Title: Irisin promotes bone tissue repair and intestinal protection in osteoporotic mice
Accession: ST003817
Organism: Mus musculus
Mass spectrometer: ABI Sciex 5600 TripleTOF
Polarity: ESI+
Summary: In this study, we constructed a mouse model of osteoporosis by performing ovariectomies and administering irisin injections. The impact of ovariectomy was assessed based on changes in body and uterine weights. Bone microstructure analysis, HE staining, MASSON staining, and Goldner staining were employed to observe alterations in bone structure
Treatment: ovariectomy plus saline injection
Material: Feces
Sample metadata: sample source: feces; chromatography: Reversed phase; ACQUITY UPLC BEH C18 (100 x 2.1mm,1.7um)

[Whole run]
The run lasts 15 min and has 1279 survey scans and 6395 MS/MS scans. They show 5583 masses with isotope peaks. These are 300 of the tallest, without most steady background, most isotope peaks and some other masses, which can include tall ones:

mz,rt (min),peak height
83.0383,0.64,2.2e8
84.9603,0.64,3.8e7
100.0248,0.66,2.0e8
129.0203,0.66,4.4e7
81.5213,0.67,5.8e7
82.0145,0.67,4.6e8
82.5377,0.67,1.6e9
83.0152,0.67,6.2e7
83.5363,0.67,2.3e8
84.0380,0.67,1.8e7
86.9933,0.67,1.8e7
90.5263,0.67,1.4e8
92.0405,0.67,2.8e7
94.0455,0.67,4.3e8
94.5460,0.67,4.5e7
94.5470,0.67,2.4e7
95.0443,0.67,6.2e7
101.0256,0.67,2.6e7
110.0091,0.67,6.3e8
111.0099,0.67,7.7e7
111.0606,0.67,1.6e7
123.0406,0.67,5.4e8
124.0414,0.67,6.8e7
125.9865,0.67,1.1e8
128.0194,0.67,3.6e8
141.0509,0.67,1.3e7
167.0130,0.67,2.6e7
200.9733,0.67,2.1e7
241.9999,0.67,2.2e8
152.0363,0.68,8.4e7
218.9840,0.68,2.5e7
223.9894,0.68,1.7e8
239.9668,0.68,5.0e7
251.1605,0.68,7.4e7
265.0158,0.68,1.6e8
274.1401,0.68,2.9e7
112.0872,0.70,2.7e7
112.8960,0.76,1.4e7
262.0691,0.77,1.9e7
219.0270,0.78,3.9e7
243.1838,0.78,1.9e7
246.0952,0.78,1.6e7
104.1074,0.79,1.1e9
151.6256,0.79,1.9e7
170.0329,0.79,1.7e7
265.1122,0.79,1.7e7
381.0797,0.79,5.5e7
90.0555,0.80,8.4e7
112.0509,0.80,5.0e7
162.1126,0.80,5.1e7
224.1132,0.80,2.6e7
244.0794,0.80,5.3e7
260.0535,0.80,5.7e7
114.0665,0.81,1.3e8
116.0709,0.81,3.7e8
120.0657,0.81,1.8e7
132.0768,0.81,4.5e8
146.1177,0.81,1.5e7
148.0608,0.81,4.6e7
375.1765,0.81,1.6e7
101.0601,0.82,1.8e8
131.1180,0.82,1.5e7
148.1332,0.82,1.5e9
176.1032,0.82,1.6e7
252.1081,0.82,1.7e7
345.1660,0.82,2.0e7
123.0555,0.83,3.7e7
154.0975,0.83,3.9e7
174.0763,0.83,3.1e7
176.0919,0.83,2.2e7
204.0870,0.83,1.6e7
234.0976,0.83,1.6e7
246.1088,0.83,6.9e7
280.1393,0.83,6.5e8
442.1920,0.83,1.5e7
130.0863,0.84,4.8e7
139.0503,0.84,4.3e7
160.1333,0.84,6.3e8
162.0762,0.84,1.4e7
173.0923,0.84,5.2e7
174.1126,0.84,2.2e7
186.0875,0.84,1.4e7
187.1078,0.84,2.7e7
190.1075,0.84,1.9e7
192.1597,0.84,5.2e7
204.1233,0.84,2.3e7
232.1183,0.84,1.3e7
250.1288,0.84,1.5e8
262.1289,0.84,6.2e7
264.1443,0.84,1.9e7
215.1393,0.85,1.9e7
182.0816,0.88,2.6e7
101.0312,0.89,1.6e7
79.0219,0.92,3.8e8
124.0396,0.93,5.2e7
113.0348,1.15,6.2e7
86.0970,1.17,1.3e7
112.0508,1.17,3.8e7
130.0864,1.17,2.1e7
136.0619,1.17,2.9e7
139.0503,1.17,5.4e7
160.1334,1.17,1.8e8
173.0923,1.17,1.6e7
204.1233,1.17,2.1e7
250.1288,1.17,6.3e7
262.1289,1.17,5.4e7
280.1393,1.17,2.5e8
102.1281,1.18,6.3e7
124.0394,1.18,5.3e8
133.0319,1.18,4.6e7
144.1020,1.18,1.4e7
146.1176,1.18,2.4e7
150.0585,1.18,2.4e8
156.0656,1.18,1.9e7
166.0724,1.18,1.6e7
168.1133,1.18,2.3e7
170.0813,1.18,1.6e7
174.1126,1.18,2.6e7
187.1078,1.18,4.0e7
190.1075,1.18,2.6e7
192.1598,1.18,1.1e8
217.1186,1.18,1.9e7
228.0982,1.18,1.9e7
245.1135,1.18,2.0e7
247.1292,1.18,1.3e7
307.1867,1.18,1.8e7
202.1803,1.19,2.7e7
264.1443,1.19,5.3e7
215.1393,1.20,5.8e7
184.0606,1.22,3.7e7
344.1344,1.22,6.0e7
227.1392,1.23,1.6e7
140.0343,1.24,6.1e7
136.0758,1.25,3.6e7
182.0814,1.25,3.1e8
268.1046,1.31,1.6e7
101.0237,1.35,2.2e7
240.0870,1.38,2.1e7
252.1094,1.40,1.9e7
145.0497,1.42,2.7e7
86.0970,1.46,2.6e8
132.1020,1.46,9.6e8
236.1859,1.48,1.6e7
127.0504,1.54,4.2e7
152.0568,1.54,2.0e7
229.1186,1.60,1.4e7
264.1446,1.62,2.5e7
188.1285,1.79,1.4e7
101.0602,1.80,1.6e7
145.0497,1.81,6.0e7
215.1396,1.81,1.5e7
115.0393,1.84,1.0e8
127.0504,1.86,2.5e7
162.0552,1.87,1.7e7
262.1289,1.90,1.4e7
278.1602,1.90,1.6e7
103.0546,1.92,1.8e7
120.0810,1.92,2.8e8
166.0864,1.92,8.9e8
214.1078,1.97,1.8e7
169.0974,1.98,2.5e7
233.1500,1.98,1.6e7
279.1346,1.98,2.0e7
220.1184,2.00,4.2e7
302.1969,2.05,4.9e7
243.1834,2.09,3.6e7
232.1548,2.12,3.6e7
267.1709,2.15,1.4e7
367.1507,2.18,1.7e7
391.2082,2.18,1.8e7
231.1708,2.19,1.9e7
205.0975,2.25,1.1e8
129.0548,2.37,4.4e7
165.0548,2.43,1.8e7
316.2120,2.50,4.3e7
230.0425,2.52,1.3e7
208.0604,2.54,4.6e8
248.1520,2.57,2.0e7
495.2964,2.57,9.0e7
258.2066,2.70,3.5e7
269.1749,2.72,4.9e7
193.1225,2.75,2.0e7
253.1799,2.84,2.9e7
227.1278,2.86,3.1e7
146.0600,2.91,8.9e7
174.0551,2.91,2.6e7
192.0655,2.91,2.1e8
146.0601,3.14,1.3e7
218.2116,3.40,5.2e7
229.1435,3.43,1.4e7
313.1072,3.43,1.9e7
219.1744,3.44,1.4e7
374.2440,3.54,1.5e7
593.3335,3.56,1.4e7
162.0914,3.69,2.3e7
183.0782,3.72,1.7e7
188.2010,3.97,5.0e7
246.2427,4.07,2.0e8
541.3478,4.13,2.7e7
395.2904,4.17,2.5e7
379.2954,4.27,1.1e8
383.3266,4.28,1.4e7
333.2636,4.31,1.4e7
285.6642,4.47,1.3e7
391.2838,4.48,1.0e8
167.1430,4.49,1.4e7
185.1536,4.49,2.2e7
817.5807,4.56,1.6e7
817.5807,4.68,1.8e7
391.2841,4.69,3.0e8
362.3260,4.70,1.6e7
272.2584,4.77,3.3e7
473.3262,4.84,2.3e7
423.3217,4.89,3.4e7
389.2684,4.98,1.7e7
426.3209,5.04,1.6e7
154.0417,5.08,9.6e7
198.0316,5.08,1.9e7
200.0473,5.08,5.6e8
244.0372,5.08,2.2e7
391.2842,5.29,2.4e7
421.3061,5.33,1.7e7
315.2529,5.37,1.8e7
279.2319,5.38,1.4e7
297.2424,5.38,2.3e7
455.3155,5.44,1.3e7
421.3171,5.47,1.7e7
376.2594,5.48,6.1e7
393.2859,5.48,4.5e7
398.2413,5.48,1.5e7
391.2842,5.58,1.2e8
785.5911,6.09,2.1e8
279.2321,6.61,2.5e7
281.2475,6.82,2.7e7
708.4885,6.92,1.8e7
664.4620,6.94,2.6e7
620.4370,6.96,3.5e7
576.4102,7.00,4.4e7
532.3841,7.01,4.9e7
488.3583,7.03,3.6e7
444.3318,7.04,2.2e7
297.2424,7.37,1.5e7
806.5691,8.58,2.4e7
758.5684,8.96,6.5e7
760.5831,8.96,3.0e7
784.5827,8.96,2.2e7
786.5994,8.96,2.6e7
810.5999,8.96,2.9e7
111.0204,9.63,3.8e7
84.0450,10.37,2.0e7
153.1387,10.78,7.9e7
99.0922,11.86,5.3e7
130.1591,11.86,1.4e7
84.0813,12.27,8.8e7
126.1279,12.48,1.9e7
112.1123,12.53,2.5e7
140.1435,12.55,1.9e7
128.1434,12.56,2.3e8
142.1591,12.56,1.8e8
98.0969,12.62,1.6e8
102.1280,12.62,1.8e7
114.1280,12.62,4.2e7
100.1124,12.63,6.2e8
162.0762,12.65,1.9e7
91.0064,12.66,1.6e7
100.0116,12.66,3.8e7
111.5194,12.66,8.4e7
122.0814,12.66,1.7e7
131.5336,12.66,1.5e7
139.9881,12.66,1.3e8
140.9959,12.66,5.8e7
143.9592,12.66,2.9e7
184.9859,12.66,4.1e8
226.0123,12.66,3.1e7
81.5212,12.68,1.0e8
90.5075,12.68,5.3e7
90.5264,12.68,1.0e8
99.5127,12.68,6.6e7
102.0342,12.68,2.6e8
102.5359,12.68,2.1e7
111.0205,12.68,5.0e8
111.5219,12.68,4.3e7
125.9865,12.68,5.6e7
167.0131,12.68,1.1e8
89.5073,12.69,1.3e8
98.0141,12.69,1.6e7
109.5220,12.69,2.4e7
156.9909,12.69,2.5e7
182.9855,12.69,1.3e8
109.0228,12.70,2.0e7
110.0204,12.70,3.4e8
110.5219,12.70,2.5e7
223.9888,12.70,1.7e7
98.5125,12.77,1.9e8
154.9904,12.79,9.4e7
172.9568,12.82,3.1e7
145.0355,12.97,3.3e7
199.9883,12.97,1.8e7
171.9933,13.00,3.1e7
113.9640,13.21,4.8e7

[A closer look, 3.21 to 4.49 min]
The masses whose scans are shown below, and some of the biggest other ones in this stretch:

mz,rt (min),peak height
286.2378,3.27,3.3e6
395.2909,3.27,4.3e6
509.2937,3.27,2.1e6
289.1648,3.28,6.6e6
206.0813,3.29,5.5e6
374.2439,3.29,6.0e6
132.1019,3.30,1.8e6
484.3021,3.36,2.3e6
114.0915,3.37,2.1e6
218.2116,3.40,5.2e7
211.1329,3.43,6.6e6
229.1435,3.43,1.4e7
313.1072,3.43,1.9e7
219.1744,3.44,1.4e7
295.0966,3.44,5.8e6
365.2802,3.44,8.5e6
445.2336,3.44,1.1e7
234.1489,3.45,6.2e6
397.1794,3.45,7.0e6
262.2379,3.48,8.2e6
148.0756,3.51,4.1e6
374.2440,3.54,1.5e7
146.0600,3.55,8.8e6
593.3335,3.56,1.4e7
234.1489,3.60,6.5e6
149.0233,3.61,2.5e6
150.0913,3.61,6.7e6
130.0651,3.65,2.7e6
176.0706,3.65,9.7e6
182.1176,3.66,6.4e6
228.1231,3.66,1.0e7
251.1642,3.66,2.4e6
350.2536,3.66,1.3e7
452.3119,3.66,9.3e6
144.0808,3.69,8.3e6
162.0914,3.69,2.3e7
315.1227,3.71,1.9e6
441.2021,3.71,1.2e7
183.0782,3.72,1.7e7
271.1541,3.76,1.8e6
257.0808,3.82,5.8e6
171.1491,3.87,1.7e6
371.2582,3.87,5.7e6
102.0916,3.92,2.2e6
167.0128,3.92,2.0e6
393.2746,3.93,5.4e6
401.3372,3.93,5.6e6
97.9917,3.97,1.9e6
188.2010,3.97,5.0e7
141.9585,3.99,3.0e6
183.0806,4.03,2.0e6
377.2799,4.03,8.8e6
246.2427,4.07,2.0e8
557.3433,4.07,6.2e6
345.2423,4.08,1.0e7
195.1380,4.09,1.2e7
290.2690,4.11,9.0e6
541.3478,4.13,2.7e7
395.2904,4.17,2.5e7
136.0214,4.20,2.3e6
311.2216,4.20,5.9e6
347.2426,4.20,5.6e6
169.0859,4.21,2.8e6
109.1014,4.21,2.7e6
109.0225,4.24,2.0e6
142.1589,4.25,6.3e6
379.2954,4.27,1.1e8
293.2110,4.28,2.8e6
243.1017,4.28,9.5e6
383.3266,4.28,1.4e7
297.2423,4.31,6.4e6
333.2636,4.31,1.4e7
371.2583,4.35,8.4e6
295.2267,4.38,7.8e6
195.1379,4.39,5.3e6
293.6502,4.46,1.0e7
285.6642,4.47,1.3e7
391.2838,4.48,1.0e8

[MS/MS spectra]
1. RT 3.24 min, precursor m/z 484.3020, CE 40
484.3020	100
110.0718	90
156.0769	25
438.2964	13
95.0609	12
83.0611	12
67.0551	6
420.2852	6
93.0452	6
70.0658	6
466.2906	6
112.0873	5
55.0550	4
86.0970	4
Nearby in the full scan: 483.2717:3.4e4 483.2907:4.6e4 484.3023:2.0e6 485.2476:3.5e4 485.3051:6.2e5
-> Best ion formula, uncertain: C24H42N3O7+. This spectrum alone may not be enough to confirm it. Estimated probability 0.63.
Fragment ions:
  55.0550 C4H7+
  67.0551 C5H7+
  70.0658 C4H8N+
  83.0611 C4H7N2+
  86.0970 C5H12N+
  93.0452 C5H5N2+
  95.0609 C5H7N2+
  110.0718 C5H8N3+
  112.0873 C5H10N3+
  156.0769 C6H10N3O2+
  438.2964 C23H40N3O5+ (loss of CH2O2)
  484.3020 C24H42N3O7+ precursor

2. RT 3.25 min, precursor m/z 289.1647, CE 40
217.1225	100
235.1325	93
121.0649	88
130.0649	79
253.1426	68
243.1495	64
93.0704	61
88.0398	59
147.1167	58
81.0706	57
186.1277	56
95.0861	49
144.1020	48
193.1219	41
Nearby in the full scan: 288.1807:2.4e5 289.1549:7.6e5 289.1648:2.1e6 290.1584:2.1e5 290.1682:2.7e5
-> By mass alone: 130.0649 C9H8N+, 95.0861 C7H11+, 93.0704 C7H9+, 88.0398 C3H6NO2+, 81.0706 C6H9+. Tentative formulas, best first: C15H21N4O2+ 0.13.

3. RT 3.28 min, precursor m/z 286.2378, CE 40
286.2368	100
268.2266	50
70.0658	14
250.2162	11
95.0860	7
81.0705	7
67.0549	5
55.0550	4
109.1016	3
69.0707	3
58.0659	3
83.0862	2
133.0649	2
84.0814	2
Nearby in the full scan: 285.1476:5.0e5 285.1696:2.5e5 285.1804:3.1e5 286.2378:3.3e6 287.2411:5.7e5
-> By mass alone: 109.1016 C8H13+, 95.0860 C7H11+, 81.0705 C6H9+, 70.0658 C4H8N+, 69.0707 C5H9+, 67.0549 C5H7+, 58.0659 C3H8N+, 55.0550 C4H7+.

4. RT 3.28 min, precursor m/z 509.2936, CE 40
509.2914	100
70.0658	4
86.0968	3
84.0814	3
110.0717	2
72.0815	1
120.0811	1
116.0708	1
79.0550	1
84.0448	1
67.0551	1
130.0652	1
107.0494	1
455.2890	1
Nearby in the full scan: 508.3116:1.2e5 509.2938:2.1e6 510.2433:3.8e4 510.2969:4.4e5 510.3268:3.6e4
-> By mass alone: 130.0652 C9H8N+, 120.0811 C8H10N+, 116.0708 C5H10NO2+, 110.0717 C5H8N3+, 107.0494 C7H7O+, 86.0968 C5H12N+, 84.0814 C5H10N+, 84.0448 C4H6NO+, 79.0550 C6H7+, 72.0815 C4H10N+, 70.0658 C4H8N+, 67.0551 C5H7+.

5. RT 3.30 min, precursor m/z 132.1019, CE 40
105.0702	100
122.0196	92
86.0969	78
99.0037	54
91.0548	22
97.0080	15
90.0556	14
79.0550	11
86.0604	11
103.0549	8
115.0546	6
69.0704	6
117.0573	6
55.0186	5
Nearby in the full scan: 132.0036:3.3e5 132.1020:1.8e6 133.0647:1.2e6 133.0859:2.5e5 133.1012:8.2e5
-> C6H14NO2+; most likely C6H13NO2 as [M+H]+. No structure assigned. Much of the strong signal is not assigned to this ion.

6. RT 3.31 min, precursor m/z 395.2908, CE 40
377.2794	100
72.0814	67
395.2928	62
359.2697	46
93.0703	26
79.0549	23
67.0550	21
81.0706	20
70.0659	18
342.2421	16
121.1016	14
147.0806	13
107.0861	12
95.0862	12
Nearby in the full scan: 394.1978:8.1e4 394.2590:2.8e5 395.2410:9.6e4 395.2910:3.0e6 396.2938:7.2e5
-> Best ion formula, uncertain: C22H39N2O4+. Another ion of the same compound would help confirm this. Estimated probability 0.69.
Fragment ions:
  67.0550 C5H7+
  70.0659 C4H8N+
  72.0814 C4H10N+
  79.0549 C6H7+
  81.0706 C6H9+
  93.0703 C7H9+
  95.0862 C7H11+
  107.0861 C8H11+
  121.1016 C9H13+
  147.0806 C10H11O+
  359.2697 C22H35N2O2+ (loss of 2 H2O)
  395.2928 C22H39N2O4+ precursor

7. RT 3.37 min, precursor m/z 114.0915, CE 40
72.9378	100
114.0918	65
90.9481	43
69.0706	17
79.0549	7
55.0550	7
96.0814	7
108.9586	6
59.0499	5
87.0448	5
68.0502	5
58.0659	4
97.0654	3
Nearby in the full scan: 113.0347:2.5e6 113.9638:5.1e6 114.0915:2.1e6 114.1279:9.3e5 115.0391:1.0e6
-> Best ion formula, uncertain: C6H12NO+. Much of the strong signal is not assigned to this ion. The spectrum may be mixed.

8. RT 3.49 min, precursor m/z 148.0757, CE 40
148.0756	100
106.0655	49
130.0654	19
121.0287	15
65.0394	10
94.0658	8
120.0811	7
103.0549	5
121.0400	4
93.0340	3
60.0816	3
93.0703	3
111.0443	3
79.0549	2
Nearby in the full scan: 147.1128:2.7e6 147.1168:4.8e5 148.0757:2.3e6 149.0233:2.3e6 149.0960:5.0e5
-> [M+H]+ of C9H9NO; a weak lead is O=C1CCc2ccccc2N1 or something close to it. Estimated probability 0.51. Likely class: Quinolines and derivatives.
Ranked candidates for C9H9NO [M+H]+:
  O=C1CCc2ccccc2N1: 0.48
  none of these: 0.52
Fragment ions:
  65.0394 C5H5+ (loss of C4H5NO)
  79.0549 C6H7+ (loss of C3H3NO)
  93.0340 C6H5O+ (loss of C3H5N)
  93.0703 C7H9+ (loss of C2HNO)
  94.0658 C6H8N+ (loss of C3H2O)
  103.0549 C8H7+ (loss of CH3NO)
  106.0655 C7H8N+ (loss of C2H2O)
  120.0811 C8H10N+ (loss of CO)
  130.0654 C9H8N+ (loss of H2O)
  148.0756 C9H10NO+ precursor

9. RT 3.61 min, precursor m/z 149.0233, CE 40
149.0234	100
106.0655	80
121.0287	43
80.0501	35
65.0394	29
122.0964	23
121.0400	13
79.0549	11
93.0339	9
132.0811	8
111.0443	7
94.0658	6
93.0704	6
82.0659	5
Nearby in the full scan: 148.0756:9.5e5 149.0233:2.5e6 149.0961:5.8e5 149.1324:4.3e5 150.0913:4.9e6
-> The ion is C8H5O3+. Possibly formed in the source.

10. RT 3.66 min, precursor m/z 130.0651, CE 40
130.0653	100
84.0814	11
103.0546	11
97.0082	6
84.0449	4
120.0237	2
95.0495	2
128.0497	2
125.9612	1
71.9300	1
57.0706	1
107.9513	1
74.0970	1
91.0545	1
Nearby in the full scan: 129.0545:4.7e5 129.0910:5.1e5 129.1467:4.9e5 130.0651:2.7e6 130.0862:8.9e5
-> The ion is C9H8N+.

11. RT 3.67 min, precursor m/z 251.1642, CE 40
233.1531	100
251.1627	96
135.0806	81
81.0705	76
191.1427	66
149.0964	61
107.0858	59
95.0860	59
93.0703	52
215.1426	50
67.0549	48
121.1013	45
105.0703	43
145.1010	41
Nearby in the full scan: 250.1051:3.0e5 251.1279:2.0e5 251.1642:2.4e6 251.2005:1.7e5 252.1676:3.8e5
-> Mass differences fit 2 H2O to 215.1426, C2H4O2 to 191.1427. By mass alone: 149.0964 C10H13O+, 135.0806 C9H11O+, 121.1013 C9H13+, 107.0858 C8H11+, 105.0703 C8H9+, 95.0860 C7H11+, 93.0703 C7H9+, 81.0705 C6H9+, 67.0549 C5H7+.

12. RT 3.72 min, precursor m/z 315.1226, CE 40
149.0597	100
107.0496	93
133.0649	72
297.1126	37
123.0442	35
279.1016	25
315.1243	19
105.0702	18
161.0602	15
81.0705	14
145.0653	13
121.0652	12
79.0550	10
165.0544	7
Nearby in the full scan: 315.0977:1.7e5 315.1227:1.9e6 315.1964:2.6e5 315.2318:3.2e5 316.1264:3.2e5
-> C18H19O5+; most likely C18H18O5 as [M+H]+. No structure assigned. Estimated probability 0.95. Likely class: Furanoid lignans.
Ranked candidates for C18H18O5 [M+H]+:
  4-Hydroxyenterolactone, O=C1OCC(Cc2cccc(O)c2)C1Cc1ccc(O)c(O)c1: 0.23
  4'-Hydroxyenterolactone, O=C1OCC(Cc2ccc(O)c(O)c2)C1Cc1cccc(O)c1: 0.20
  5-Hydroxyenterolactone, O=C1OCC(Cc2cccc(O)c2)C1Cc1cc(O)cc(O)c1: 0.06
  2'-Hydroxyenterolactone, O=C1OCC(Cc2cccc(O)c2O)C1Cc1cccc(O)c1: 0.05
  none of these: 0.46
Fragment ions:
  79.0550 C6H7+
  81.0705 C6H9+
  105.0702 C8H9+
  107.0496 C7H7O+
  121.0652 C8H9O+
  123.0442 C7H7O2+
  133.0649 C9H9O+
  145.0653 C10H9O+
  149.0597 C9H9O2+
  161.0602 C10H9O2+
  165.0544 C9H9O3+
  279.1016 C18H15O3+ (loss of 2 H2O)
  297.1126 C18H17O4+ (loss of H2O)
  315.1243 C18H19O5+ precursor

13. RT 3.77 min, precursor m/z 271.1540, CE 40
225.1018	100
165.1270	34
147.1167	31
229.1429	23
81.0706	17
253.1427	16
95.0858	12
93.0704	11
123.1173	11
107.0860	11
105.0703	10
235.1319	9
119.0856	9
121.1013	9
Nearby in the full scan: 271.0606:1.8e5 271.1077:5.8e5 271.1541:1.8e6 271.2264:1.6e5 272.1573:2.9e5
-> The ion is C14H23O5+.

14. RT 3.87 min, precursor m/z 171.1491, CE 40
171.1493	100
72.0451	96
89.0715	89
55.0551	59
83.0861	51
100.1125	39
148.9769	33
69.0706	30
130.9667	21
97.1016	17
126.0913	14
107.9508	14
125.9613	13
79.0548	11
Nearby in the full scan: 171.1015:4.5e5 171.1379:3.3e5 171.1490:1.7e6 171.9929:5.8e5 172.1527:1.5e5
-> C9H19N2O+; most likely C9H18N2O as [M+H]+. No structure assigned. Estimated probability 0.70.
Fragment ions:
  55.0551 C4H7+
  69.0706 C5H9+
  72.0451 C3H6NO+ (loss of C6H13N)
  79.0548 C6H7+
  83.0861 C6H11+ (loss of C3H8N2O)
  89.0715 C3H9N2O+ (loss of C6H10)
  97.1016 C7H13+ (loss of C2H6N2O)
  100.1125 C6H14N+ (loss of C3H5NO)
  126.0913 C7H12NO+ (loss of C2H7N)
  171.1493 C9H19N2O+ precursor

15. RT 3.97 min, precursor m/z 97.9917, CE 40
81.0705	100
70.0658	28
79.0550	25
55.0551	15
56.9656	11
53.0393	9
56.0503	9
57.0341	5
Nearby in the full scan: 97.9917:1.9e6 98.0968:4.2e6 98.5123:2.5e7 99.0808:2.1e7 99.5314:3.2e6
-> Unassigned. The spectrum may be mixed.

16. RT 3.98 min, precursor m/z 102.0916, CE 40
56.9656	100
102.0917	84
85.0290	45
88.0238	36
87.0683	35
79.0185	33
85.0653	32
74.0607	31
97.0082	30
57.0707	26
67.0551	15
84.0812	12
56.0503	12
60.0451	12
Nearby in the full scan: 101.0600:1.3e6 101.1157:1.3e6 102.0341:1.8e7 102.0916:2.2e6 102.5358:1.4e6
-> Best ion formula, uncertain: C5H12NO+. The spectrum may be mixed.

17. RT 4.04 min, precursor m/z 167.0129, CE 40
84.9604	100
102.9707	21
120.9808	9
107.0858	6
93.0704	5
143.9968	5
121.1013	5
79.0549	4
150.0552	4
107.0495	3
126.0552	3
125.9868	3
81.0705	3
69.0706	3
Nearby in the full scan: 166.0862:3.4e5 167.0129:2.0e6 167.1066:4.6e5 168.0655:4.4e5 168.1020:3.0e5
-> Likely inorganic or metal-containing ion. Estimated probability 0.80.

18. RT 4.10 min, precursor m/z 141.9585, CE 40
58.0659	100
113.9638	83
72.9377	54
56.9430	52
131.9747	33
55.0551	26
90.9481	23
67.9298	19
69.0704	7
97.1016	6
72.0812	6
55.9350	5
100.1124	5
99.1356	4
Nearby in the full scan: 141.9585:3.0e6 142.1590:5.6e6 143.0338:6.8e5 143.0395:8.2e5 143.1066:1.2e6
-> Likely inorganic or metal-containing ion. Estimated probability 0.80. The spectrum may be mixed.

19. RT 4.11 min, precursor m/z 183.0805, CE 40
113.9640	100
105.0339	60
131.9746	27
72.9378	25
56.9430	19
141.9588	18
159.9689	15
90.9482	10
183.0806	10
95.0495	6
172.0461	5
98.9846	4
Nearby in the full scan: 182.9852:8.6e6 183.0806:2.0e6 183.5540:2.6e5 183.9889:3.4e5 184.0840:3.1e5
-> Best ion formula, uncertain: C13H11O+. Much of the strong signal is not assigned to this ion. The spectrum may be mixed.

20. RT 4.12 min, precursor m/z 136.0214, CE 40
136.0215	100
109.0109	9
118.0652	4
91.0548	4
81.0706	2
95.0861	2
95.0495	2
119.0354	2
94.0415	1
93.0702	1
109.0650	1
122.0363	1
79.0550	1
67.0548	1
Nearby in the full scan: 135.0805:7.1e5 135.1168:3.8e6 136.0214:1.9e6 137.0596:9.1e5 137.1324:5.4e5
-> The ion is C7H6NS+.

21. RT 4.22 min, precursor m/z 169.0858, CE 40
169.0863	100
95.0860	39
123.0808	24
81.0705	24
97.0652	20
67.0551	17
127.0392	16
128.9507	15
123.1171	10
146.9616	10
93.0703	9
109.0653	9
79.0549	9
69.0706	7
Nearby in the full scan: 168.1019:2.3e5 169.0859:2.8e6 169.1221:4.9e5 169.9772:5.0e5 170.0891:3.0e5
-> C9H13O3+; most likely C9H12O3 as [M+H]+. No structure assigned. Estimated probability 0.92.
Fragment ions:
  67.0551 C5H7+
  69.0706 C5H9+
  79.0549 C6H7+ (loss of C3H6O3)
  81.0705 C6H9+ (loss of C3H4O3)
  93.0703 C7H9+ (loss of C2H4O3)
  95.0860 C7H11+ (loss of C2H2O3)
  97.0652 C6H9O+ (loss of C3H4O2)
  109.0653 C7H9O+ (loss of C2H4O2)
  123.0808 C8H11O+ (loss of CH2O2)
  127.0392 C6H7O3+ (loss of C3H6)
  169.0863 C9H13O3+ precursor

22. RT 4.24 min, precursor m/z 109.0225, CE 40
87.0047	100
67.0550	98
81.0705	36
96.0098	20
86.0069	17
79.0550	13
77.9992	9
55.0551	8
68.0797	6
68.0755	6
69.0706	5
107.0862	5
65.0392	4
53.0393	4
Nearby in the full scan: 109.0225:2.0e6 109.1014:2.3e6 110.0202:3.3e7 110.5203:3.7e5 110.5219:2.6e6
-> No confident match or formula. The spectrum may be mixed.

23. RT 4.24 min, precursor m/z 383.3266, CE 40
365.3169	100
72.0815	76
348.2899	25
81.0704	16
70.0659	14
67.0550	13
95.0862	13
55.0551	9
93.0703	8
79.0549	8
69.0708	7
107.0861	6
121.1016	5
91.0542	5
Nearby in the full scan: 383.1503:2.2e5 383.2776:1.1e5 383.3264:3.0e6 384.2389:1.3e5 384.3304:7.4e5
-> C22H43N2O3+; most likely C22H42N2O3 as [M+H]+. No structure assigned. Estimated probability 0.99.
Fragment ions:
  55.0551 C4H7+
  67.0550 C5H7+
  69.0708 C5H9+
  70.0659 C4H8N+
  72.0815 C4H10N+
  79.0549 C6H7+
  81.0704 C6H9+
  91.0542 C7H7+
  93.0703 C7H9+
  95.0862 C7H11+
  107.0861 C8H11+
  121.1016 C9H13+
  348.2899 C22H38NO2+ (loss of H2O + NH3)
  365.3169 C22H41N2O2+ (loss of H2O)

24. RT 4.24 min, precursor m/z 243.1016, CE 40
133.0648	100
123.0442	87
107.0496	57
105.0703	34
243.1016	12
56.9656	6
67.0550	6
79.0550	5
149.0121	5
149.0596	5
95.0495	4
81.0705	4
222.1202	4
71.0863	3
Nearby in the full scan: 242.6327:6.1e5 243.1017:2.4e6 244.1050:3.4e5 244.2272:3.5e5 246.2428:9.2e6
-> [M+H]+, C15H14O3, Oc1ccc(C2COc3cc(O)ccc3C2)cc1, Equol [level 2] Stereochemistry is not determined. Class: Phenylpropanoids and polyketides / Isoflavonoids.
Fragment ions:
  79.0550 C6H7+
  95.0495 C6H7O+ (*c1ccc(O)cc1)
  105.0703 C8H9+
  107.0496 C7H7O+ hydroxybenzyl
  123.0442 C7H7O2+
  133.0648 C9H9O+
  149.0596 C9H9O2+ (*C1COc2cc(O)ccc2C1)
  243.1016 C15H15O3+ precursor

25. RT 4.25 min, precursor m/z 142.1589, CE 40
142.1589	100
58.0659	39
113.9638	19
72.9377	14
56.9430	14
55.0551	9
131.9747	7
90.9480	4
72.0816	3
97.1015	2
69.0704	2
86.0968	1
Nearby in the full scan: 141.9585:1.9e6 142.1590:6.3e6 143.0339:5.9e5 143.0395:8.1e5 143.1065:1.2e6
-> The ion is C9H20N+.

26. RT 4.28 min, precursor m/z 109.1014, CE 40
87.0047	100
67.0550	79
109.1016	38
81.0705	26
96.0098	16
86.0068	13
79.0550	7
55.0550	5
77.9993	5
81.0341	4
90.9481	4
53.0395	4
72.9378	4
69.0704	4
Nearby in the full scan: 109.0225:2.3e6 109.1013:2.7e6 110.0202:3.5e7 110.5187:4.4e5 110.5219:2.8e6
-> The ion is C8H13+. The spectrum may be mixed.

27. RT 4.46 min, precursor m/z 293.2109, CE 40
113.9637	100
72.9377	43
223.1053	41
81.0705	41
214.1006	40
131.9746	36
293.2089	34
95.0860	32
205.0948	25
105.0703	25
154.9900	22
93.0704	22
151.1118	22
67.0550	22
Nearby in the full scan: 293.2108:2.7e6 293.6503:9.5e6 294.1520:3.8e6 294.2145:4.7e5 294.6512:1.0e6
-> Best ion formula, uncertain: C18H29O3+. Estimated probability 0.74. The spectrum may be mixed.
Fragment ions:
  67.0550 C5H7+
  81.0705 C6H9+
  93.0704 C7H9+
  95.0860 C7H11+
  105.0703 C8H9+
  151.1118 C10H15O+
  293.2089 C18H29O3+ precursor

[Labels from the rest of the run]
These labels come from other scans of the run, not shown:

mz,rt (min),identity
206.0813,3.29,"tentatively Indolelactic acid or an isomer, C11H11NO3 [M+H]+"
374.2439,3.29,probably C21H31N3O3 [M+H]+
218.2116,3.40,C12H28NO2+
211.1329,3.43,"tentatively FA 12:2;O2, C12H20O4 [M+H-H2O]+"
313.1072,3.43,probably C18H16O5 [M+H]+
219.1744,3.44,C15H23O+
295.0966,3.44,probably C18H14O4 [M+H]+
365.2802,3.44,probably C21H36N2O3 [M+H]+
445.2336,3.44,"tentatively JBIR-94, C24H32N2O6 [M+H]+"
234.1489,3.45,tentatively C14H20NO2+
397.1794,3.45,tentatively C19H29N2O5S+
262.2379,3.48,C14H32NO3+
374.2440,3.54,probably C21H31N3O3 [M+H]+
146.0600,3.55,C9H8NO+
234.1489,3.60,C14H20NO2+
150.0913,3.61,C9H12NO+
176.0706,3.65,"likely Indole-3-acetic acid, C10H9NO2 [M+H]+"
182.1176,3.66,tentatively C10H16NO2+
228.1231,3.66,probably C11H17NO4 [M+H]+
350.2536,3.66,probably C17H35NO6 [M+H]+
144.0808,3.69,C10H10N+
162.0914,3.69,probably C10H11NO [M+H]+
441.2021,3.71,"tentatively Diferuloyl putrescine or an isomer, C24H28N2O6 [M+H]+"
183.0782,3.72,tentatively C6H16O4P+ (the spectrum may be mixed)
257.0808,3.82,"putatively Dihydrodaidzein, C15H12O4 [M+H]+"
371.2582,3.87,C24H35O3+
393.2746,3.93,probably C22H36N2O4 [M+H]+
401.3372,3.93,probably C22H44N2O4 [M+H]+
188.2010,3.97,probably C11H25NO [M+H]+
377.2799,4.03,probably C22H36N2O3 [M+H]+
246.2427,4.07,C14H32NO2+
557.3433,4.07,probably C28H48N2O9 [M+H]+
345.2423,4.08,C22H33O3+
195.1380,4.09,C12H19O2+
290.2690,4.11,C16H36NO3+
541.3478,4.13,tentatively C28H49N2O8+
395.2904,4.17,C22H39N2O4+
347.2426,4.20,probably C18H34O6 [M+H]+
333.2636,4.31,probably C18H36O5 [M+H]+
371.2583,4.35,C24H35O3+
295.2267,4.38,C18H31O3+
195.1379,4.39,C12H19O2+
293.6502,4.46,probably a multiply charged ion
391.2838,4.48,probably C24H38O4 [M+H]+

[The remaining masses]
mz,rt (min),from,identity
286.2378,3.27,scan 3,not assigned
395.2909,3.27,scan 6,tentatively C22H39N2O4+
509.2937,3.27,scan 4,not assigned
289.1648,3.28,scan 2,not assigned
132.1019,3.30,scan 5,probably C6H13NO2 [M+H]+ (the spectrum may be mixed)
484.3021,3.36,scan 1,tentatively C24H42N3O7+
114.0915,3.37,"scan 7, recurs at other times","tentatively C6H12NO+ (the spectrum may be mixed) (perhaps background, or a peak's tail)"
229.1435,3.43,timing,probably [M+H]+ of the molecule that gives 211.1329 (tentatively FA 12:2;O2)
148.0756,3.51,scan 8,"tentatively O=C1CCc2ccccc2N1 or an isomer, C9H9NO [M+H]+"
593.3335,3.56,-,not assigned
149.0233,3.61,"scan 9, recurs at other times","probably C8H5O3+ (perhaps background, or a peak's tail)"
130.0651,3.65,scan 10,probably C9H8N+
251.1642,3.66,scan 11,not assigned
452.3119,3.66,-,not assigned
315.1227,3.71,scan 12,probably C18H18O5 [M+H]+
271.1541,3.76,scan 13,probably C14H23O5+
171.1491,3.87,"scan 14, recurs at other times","probably C9H18N2O [M+H]+ (perhaps background, or a peak's tail)"
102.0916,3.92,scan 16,tentatively C5H12NO+ (the spectrum may be mixed)
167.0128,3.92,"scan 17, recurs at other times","probably an inorganic or metal-containing ion (perhaps background, or a peak's tail)"
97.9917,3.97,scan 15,not assigned
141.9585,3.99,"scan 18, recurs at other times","probably an inorganic or metal-containing ion (perhaps background, or a peak's tail)"
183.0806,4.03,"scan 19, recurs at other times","tentatively C13H11O+ (the spectrum may be mixed) (perhaps background, or a peak's tail)"
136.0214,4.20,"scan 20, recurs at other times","probably C7H6NS+ (perhaps background, or a peak's tail)"
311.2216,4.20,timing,probably [M+H-2H2O]+ of the molecule that gives 347.2426 (C18H34O6)
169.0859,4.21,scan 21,probably C9H12O3 [M+H]+
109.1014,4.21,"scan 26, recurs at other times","probably C8H13+ (the spectrum may be mixed) (perhaps background, or a peak's tail)"
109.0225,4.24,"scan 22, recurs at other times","not assigned (perhaps background, or a peak's tail)"
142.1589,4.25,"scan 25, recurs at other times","probably C9H20N+ (perhaps background, or a peak's tail)"
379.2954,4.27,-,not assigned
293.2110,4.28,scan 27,tentatively C18H29O3+ (the spectrum may be mixed)
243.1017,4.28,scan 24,"putatively Equol, C15H14O3 [M+H]+"
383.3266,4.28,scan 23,probably C22H42N2O3 [M+H]+
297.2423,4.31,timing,probably [M+H-2H2O]+ of the molecule that gives 333.2636 (C18H36O5)
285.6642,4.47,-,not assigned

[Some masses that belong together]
- At 3.43 min, 2 masses probably come from one molecule, tentatively FA 12:2;O2 (C12H20O4): 211.1329 [M+H-H2O]+ and 229.1435 [M+H]+.
- At 4.20 min, 2 masses probably come from one molecule, C18H34O6: 347.2426 [M+H]+ and 311.2216 [M+H-2H2O]+.
- At 4.31 min, 2 masses probably come from one molecule, C18H36O5: 333.2636 [M+H]+ and 297.2423 [M+H-2H2O]+.